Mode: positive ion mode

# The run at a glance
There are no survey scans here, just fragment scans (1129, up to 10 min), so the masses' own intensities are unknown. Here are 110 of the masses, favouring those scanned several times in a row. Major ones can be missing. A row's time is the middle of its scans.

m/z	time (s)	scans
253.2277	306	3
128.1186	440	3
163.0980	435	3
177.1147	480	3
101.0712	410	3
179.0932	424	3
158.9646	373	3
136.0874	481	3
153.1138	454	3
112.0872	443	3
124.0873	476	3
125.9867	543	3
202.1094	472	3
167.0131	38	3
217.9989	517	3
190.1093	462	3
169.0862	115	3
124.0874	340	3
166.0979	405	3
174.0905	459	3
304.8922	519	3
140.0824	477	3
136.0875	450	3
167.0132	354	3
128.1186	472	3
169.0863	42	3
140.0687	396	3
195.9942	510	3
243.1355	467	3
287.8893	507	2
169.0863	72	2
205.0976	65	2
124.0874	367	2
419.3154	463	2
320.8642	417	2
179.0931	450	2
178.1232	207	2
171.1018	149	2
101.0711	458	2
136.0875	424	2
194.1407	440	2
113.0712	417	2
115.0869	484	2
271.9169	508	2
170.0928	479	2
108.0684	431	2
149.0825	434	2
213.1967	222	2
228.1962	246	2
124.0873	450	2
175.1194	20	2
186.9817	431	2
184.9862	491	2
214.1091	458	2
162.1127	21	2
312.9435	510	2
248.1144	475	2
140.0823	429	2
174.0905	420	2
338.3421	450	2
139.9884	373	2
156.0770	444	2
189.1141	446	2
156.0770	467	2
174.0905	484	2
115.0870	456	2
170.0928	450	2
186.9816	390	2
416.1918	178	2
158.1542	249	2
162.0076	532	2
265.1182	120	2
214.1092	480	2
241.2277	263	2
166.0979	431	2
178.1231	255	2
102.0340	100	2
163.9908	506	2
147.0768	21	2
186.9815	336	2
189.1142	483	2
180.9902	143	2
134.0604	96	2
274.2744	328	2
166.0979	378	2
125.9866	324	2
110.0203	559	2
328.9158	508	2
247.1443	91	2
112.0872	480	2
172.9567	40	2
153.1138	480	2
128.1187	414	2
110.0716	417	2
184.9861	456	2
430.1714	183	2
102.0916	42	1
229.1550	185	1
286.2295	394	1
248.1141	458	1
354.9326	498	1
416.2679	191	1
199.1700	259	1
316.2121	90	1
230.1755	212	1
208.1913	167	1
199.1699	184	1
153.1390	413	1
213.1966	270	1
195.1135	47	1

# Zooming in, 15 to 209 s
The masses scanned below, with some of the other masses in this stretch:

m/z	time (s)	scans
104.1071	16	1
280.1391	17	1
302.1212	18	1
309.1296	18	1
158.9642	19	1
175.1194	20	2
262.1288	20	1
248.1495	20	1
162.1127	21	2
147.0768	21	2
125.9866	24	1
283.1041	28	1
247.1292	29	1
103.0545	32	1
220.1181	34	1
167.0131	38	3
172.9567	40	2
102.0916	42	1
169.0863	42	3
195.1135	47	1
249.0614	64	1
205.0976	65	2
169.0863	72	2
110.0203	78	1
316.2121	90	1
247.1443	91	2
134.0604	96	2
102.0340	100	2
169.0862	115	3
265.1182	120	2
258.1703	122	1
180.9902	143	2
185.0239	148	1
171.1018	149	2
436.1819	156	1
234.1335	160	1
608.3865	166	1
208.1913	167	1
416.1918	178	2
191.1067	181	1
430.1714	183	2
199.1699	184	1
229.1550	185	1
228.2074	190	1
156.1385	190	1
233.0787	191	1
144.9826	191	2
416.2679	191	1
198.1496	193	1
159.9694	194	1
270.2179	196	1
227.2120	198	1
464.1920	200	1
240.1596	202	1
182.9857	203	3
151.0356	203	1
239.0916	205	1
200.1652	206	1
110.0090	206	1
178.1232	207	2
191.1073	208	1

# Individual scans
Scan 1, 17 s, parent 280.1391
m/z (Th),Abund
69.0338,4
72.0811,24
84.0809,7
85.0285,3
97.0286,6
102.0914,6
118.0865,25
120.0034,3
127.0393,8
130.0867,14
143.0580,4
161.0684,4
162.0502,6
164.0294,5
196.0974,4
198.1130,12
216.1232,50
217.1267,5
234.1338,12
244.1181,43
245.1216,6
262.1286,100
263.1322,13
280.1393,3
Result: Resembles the [M+H]+ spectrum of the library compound (CC(C)(C)C(N)C(=O)OCC(=O)C(O)C(O)C(O)CO, m/z 294.1547); the precursor differs by -CH2. Likely C11H21NO7, observed as [M+H]+. The link is tentative.
Annotated peaks:
  72.0811 C4H10N+
  84.0809 C5H10N+
  85.0285 C4H5O2+
  97.0286 C5H5O2+
  102.0914 C5H12NO+
  118.0865 C5H12NO2+
  130.0867 C6H12NO2+
  196.0974 C10H14NO3+
  198.1130 C10H16NO3+
  216.1232 C10H18NO4+ (CH2O2 + H2O lost)
  234.1338 C10H20NO5+ (CH2O2 lost)
  244.1181 C11H18NO5+ (2 H2O lost)
  262.1286 C11H20NO6+ (H2O lost)
  280.1393 precursor

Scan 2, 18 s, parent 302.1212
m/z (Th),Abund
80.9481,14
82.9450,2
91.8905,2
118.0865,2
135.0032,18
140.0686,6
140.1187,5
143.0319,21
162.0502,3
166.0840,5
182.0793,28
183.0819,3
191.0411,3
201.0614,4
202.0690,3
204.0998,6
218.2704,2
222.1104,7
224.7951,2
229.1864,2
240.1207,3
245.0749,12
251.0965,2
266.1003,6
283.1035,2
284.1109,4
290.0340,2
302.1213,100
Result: Appears at about the same time as scan 1, and the two masses fit one molecule, C11H21NO7, as [M+H]+ there and [M+Na]+ here. [M+Na]+ of C11H21NO7; probably CC(C)C(NC(C=O)C(O)C(O)C(O)CO)C(=O)O or a near isomer. (p = 0.82).
Annotated peaks:
  118.0865 C5H12NO2+
  140.0686 C5H11NNaO2+
  143.0319 C4H8NaO4+
  166.0840 C7H13NNaO2+
  182.0793 C7H13NNaO3+
  202.0690 C6H13NNaO5+
  222.1104 C10H17NNaO3+ (CH4O4 lost)
  240.1207 C10H19NNaO4+ (CH2O3 lost)
  284.1109 C11H19NNaO6+ (H2O lost)
  302.1213 precursor
Structure candidates for C11H21NO7 [M+Na]+, most likely first:
  CC(C)C(NC(C=O)C(O)C(O)C(O)CO)C(=O)O: 0.38
  CC(C)C(NC1OC(CO)C(O)C(O)C1O)C(=O)O: 0.03
  not listed: 0.59

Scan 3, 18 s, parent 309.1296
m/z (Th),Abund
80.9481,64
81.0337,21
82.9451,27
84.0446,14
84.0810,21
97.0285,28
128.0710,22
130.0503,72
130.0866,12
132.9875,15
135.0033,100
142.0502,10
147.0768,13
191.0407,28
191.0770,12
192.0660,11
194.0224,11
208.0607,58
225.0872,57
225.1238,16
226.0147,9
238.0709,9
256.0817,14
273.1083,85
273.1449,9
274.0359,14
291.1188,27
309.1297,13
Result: Likely formula C11H20N2O8 ([M+H]+, ion C11H21N2O8+). (p = 0.96).
Annotated peaks:
  81.0337 C5H5O+
  84.0446 C4H6NO+
  84.0810 C5H10N+
  97.0285 C5H5O2+
  128.0710 C6H10NO2+
  130.0503 C5H8NO3+
  130.0866 C6H12NO2+
  132.9875 C2HN2O5+
  135.0033 C2H3N2O5+
  142.0502 C6H8NO3+
  147.0768 C5H11N2O3+
  192.0660 C10H10NO3+
  208.0607 C10H10NO4+
  225.0872 C10H13N2O4+
  238.0709 C11H12NO5+
  256.0817 C11H14NO6+ (2 H2O + NH3 lost)
  273.1083 C11H17N2O6+ (2 H2O lost)
  291.1188 C11H19N2O7+ (H2O lost)
  309.1297 precursor
Structure candidates for C11H20N2O8 [M+H]+, most likely first:
  NC(=O)CCC(NCC(=O)C(O)C(O)C(O)CO)C(=O)O: 0.23
  not listed: 0.77

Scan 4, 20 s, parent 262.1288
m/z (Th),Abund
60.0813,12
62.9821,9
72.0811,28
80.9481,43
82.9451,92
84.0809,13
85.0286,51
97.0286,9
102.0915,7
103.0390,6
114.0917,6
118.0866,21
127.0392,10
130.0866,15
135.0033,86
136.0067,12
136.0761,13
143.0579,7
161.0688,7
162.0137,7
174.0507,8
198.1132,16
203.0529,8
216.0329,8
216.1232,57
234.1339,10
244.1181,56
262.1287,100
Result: Appears at about the same time as scan 1, and the two masses fit one molecule, C11H21NO7, as [M+H]+ there and [M+H-H2O]+ here. From this scan alone: Fragments are those of a acylcarnitine. Mass fits CAR 4:1;O2, C11H19NO6, as [M+H]+.
Annotated peaks:
  60.0813 C3H10N+
  72.0811 C4H10N+
  84.0809 C5H10N+
  85.0286 C4H5O2+
  97.0286 C5H5O2+
  102.0915 C5H12NO+
  103.0390 C4H7O3+
  114.0917 C6H12NO+
  118.0866 C5H12NO2+
  127.0392 C6H7O3+
  130.0866 C6H12NO2+
  136.0761 C8H10NO+
  198.1132 C10H16NO3+ (CH2O2 + H2O lost)
  216.1232 C10H18NO4+ (CH2O2 lost)
  234.1339 C10H20NO5+ (CO lost)
  244.1181 C11H18NO5+ (H2O lost)
  262.1287 precursor

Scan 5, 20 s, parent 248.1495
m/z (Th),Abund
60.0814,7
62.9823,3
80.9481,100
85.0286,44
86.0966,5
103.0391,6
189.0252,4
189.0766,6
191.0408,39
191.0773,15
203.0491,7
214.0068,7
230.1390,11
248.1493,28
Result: [M+H]+ of CAR 4:0;O, C11H21NO5 (rule-based lipid annotation).
Annotated peaks:
  60.0814 C3H10N+
  85.0286 C4H5O2+
  86.0966 C5H12N+
  103.0391 C4H7O3+
  189.0766 C8H13O5+ (C3H9N lost)
  230.1390 C11H20NO4+ (H2O lost)
  248.1493 precursor

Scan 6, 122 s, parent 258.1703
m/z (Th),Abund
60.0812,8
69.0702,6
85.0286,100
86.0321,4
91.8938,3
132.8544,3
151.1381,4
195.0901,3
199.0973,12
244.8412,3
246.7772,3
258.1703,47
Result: Fragments are those of a acylcarnitine. Mass fits CAR 6:1, C13H23NO4, as [M+H]+. The chain is known only by its carbons and double bonds.
Annotated peaks:
  60.0812 C3H10N+
  69.0702 C5H9+
  85.0286 C4H5O2+
  199.0973 C10H15O4+ (C3H9N lost)
  258.1703 precursor

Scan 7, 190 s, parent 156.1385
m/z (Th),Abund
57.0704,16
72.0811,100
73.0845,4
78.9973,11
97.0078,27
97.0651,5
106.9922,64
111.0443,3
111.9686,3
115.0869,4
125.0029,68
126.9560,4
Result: Likely formula C9H17NO ([M+H]+, ion C9H18NO+). Much of the strong signal is not assigned to this ion.

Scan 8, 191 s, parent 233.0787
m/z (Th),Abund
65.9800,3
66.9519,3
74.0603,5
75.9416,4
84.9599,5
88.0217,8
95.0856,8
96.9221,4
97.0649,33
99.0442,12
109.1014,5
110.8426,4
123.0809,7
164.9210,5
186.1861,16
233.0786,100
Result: Best ion formula, uncertain: C11H14NaO4+. (p = 0.69). Likely class: Carboxylic acids and derivatives. A better scan would help confirm this.
Annotated peaks:
  95.0856 C7H11+
  97.0649 C6H9O+
  99.0442 C5H7O2+
  109.1014 C8H13+
  123.0809 C8H11O+
  233.0786 precursor
Structure candidates for C11H14O4 [M+Na]+, most likely first:
  Dimethyl carbate, COC(=O)C1C2C=CC(C2)C1C(=O)OC: 0.32
  not listed: 0.68

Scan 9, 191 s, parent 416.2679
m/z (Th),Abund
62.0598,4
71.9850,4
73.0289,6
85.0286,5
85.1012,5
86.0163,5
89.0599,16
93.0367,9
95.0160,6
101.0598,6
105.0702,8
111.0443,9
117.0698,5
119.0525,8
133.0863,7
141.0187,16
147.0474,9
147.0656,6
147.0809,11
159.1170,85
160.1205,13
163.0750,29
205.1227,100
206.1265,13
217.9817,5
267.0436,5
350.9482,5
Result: Low-mass fragments fit 159.1170 C12H15+, 147.0656 C6H11O4+, 141.0187 C6H5O4+, 133.0863 C6H13O3+, 111.0443 C6H7O2+, 105.0702 C8H9+, 101.0598 C5H9O2+, 89.0599 C4H9O2+, 73.0289 C3H5O2+. Commonly read as 89.0599 (polyethylene glycol unit), though other structures fit.

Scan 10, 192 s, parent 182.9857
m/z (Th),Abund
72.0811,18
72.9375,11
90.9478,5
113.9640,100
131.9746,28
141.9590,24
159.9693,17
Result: Likely inorganic or metal-containing ion. (p = 0.80)

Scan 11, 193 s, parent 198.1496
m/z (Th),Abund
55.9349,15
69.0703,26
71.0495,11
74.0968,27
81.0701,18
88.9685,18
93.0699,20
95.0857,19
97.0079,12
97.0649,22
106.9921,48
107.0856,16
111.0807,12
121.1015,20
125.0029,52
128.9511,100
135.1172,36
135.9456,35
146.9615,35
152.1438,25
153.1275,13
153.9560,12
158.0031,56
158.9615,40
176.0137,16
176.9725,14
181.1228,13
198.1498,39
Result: Best ion formula, uncertain: C11H20NO2+. A better scan would help confirm this. Much of the strong signal is not assigned to this ion.

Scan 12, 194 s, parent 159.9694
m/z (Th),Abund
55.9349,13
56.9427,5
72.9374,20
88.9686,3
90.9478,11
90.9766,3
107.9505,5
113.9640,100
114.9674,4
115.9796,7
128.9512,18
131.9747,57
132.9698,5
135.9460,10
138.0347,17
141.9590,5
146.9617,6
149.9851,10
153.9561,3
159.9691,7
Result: Likely inorganic or metal-containing ion. (p = 0.80)

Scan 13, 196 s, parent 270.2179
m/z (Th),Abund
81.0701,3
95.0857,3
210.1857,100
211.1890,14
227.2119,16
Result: Likely formula C14H27N3O2 ([M+H]+, ion C14H28N3O2+). (p = 0.89).
Annotated peaks:
  210.1857 C13H24NO+ (CH4N2O lost)
  227.2119 C13H27N2O+ (HNCO lost)

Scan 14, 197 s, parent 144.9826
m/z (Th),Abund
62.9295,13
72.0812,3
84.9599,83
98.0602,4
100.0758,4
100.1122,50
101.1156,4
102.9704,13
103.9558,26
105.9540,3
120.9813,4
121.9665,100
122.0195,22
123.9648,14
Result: Likely inorganic or metal-containing ion. (p = 0.80)

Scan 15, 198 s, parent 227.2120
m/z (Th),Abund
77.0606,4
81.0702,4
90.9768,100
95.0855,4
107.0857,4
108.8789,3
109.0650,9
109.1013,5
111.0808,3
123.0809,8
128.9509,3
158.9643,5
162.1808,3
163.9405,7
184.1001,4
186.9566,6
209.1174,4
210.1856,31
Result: Best ion formula, uncertain: C13H27N2O+. Much of the strong signal is not assigned to this ion.

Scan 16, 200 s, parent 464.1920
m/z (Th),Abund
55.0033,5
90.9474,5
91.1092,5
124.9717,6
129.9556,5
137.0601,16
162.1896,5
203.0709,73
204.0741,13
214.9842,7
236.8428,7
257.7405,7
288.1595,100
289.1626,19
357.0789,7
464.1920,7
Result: Likely formula C23H29NO9 ([M+H]+, ion C23H30NO9+). (p = 0.90). Likely class: Organooxygen compounds. A better scan would help confirm this.
Annotated peaks:
  137.0601 C8H9O2+
  203.0709 C12H11O3+
  288.1595 C17H22NO3+
  464.1920 precursor
Structure candidates for C23H29NO9 [M+H]+, most likely first:
  COc1cc(C=CC=CC(=O)N2CCCCC2)ccc1OC1OC(C(=O)O)C(O)C(O)C1O (in silico): 0.18
  not listed: 0.82

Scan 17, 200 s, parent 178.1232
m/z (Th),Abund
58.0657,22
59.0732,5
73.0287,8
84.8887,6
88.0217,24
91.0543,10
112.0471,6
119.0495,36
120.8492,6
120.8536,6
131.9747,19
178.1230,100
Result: Ion formula C11H16NO+; adduct and structure open.

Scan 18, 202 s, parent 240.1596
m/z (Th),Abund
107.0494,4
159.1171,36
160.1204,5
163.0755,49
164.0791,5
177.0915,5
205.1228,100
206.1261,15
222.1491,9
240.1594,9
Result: [M+NH4]+ of C13H18O3, probably 2-Hydroxyibuprofen, CC(C(=O)O)c1ccc(CC(C)(C)O)cc1. (p = 0.82). Likely class: Phenylpropanoic acids.
Annotated peaks:
  159.1171 C12H15+
  163.0755 C10H11O2+
  177.0915 C11H13O2+
  205.1228 C13H17O2+ (H2O + NH3 lost)
  222.1491 C13H20NO2+ (H2O lost)
  240.1594 precursor
Structure candidates for C13H18O3 [M+NH4]+, most likely first:
  2-Hydroxyibuprofen, CC(C(=O)O)c1ccc(CC(C)(C)O)cc1: 0.82
  not listed: 0.18

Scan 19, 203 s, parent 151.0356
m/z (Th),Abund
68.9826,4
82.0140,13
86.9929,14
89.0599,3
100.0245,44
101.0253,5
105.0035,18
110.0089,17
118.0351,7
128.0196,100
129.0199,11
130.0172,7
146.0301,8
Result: Probably not a sample metabolite as such: magnesium adduct ion, MgC5H7N2O2+. (p = 0.79)

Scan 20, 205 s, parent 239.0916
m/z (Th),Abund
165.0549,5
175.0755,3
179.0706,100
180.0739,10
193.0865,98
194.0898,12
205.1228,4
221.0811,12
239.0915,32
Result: Likely formula C12H14O5 ([M+H]+, ion C12H15O5+). (p = 0.79).
Annotated peaks:
  165.0549 C9H9O3+ (C3H6O2 lost)
  179.0706 C10H11O3+ (C2H4O2 lost)
  193.0865 C11H13O3+ (CH2O2 lost)
  221.0811 C12H13O4+ (H2O lost)
  239.0915 precursor
Structure candidates for C12H14O5 [M+H]+, most likely first:
  3-carboxy-4-methyl-5-propylene-2-furanpropanoic acid, CC=Cc1oc(CCC(=O)O)c(C(=O)O)c1C: 0.24
  3,4-dimethyl-5-carboxyethyl-2-furanacrylic acid, Cc1c(C=CC(=O)O)oc(CCC(=O)O)c1C: 0.05
  not listed: 0.71

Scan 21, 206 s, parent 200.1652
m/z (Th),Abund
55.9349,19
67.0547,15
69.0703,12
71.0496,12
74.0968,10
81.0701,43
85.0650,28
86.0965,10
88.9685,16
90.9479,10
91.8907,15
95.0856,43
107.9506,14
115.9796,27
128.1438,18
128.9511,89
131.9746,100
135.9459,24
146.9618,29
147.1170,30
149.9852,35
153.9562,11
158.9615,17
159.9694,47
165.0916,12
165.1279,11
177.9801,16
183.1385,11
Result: Likely formula C11H18O2 ([M+NH4]+, ion C11H22NO2+). Much of the strong signal is not assigned to this ion.

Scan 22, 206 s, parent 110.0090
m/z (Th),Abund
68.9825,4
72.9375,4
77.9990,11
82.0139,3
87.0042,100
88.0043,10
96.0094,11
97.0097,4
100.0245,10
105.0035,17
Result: Probably not a sample metabolite as such: magnesium adduct ion, MgC3H4NO2+. (p = 0.94)

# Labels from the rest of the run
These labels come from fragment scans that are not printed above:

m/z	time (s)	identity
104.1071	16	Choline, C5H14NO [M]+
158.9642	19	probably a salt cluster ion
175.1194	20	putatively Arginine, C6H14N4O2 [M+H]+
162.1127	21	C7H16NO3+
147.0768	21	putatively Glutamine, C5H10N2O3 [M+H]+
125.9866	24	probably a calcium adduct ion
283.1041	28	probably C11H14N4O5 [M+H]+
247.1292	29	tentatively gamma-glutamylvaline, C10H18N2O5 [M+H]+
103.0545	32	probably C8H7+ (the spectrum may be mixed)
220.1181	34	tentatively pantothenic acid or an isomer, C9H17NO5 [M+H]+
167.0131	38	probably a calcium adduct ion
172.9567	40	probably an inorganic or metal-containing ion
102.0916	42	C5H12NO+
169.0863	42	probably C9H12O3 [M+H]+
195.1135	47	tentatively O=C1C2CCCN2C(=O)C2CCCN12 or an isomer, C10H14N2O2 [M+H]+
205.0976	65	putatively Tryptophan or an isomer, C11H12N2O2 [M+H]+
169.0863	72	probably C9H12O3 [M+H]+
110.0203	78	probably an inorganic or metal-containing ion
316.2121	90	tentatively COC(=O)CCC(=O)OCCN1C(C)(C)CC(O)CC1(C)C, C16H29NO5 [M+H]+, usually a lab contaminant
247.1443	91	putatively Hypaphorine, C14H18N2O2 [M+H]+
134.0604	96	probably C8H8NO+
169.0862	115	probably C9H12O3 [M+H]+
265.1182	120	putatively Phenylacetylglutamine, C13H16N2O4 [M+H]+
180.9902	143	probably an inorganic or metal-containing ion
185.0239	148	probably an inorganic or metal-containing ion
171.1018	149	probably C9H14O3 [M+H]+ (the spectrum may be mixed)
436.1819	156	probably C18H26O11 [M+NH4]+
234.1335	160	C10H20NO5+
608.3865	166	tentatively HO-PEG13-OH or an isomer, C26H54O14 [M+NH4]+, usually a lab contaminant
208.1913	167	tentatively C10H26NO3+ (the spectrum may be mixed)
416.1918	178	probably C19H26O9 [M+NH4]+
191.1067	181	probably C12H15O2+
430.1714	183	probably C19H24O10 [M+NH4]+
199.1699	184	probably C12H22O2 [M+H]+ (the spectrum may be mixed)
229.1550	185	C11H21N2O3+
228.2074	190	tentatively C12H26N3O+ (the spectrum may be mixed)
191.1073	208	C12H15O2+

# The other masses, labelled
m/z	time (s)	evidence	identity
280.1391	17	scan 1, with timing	probably [M+H]+ of the molecule that gives 302.1212 (likely CC(C)C(NC(C=O)C(O)C(O)C(O)CO)C(=O)O or an isomer)
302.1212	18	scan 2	likely CC(C)C(NC(C=O)C(O)C(O)C(O)CO)C(=O)O or an isomer, C11H21NO7 [M+Na]+
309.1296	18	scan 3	probably C11H20N2O8 [M+H]+
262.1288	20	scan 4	CAR 4:1;O2, C11H19NO6 [M+H]+
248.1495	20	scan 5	CAR 4:0;O, C11H21NO5 [M+H]+
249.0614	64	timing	probably [M+2Na-H]+ of the molecule that gives 205.0976 (putatively Tryptophan or an isomer)
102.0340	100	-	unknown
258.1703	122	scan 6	CAR 6:1, C13H23NO4 [M+H]+
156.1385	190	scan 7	probably C9H17NO [M+H]+ (the spectrum may be mixed)
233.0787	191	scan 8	tentatively C11H14NaO4+
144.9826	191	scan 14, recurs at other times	probably an inorganic or metal-containing ion (perhaps background, or a peak's tail)
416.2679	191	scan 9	unknown
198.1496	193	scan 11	tentatively C11H20NO2+ (the spectrum may be mixed)
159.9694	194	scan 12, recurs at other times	probably an inorganic or metal-containing ion (perhaps background, or a peak's tail)
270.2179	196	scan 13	probably C14H27N3O2 [M+H]+
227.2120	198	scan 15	tentatively C13H27N2O+ (the spectrum may be mixed)
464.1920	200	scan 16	probably C23H29NO9 [M+H]+
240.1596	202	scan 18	likely 2-Hydroxyibuprofen, C13H18O3 [M+NH4]+
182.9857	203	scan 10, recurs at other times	probably an inorganic or metal-containing ion (perhaps background, or a peak's tail)
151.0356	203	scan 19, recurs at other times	probably a magnesium adduct ion (perhaps background, or a peak's tail)
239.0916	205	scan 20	probably C12H14O5 [M+H]+
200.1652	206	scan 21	probably C11H18O2 [M+NH4]+ (the spectrum may be mixed)
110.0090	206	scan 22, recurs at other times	probably a magnesium adduct ion (perhaps background, or a peak's tail)
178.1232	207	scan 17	probably C11H16NO+

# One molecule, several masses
- At 18 s, 2 masses probably come from one molecule, likely CC(C)C(NC(C=O)C(O)C(O)C(O)CO)C(=O)O or an isomer (C11H21NO7): 302.1212 [M+Na]+ and 280.1391 [M+H]+.
- At 65 s, 2 masses probably come from one molecule, putatively Tryptophan or an isomer (C11H12N2O2): 205.0976 [M+H]+ and 249.0614 [M+2Na-H]+.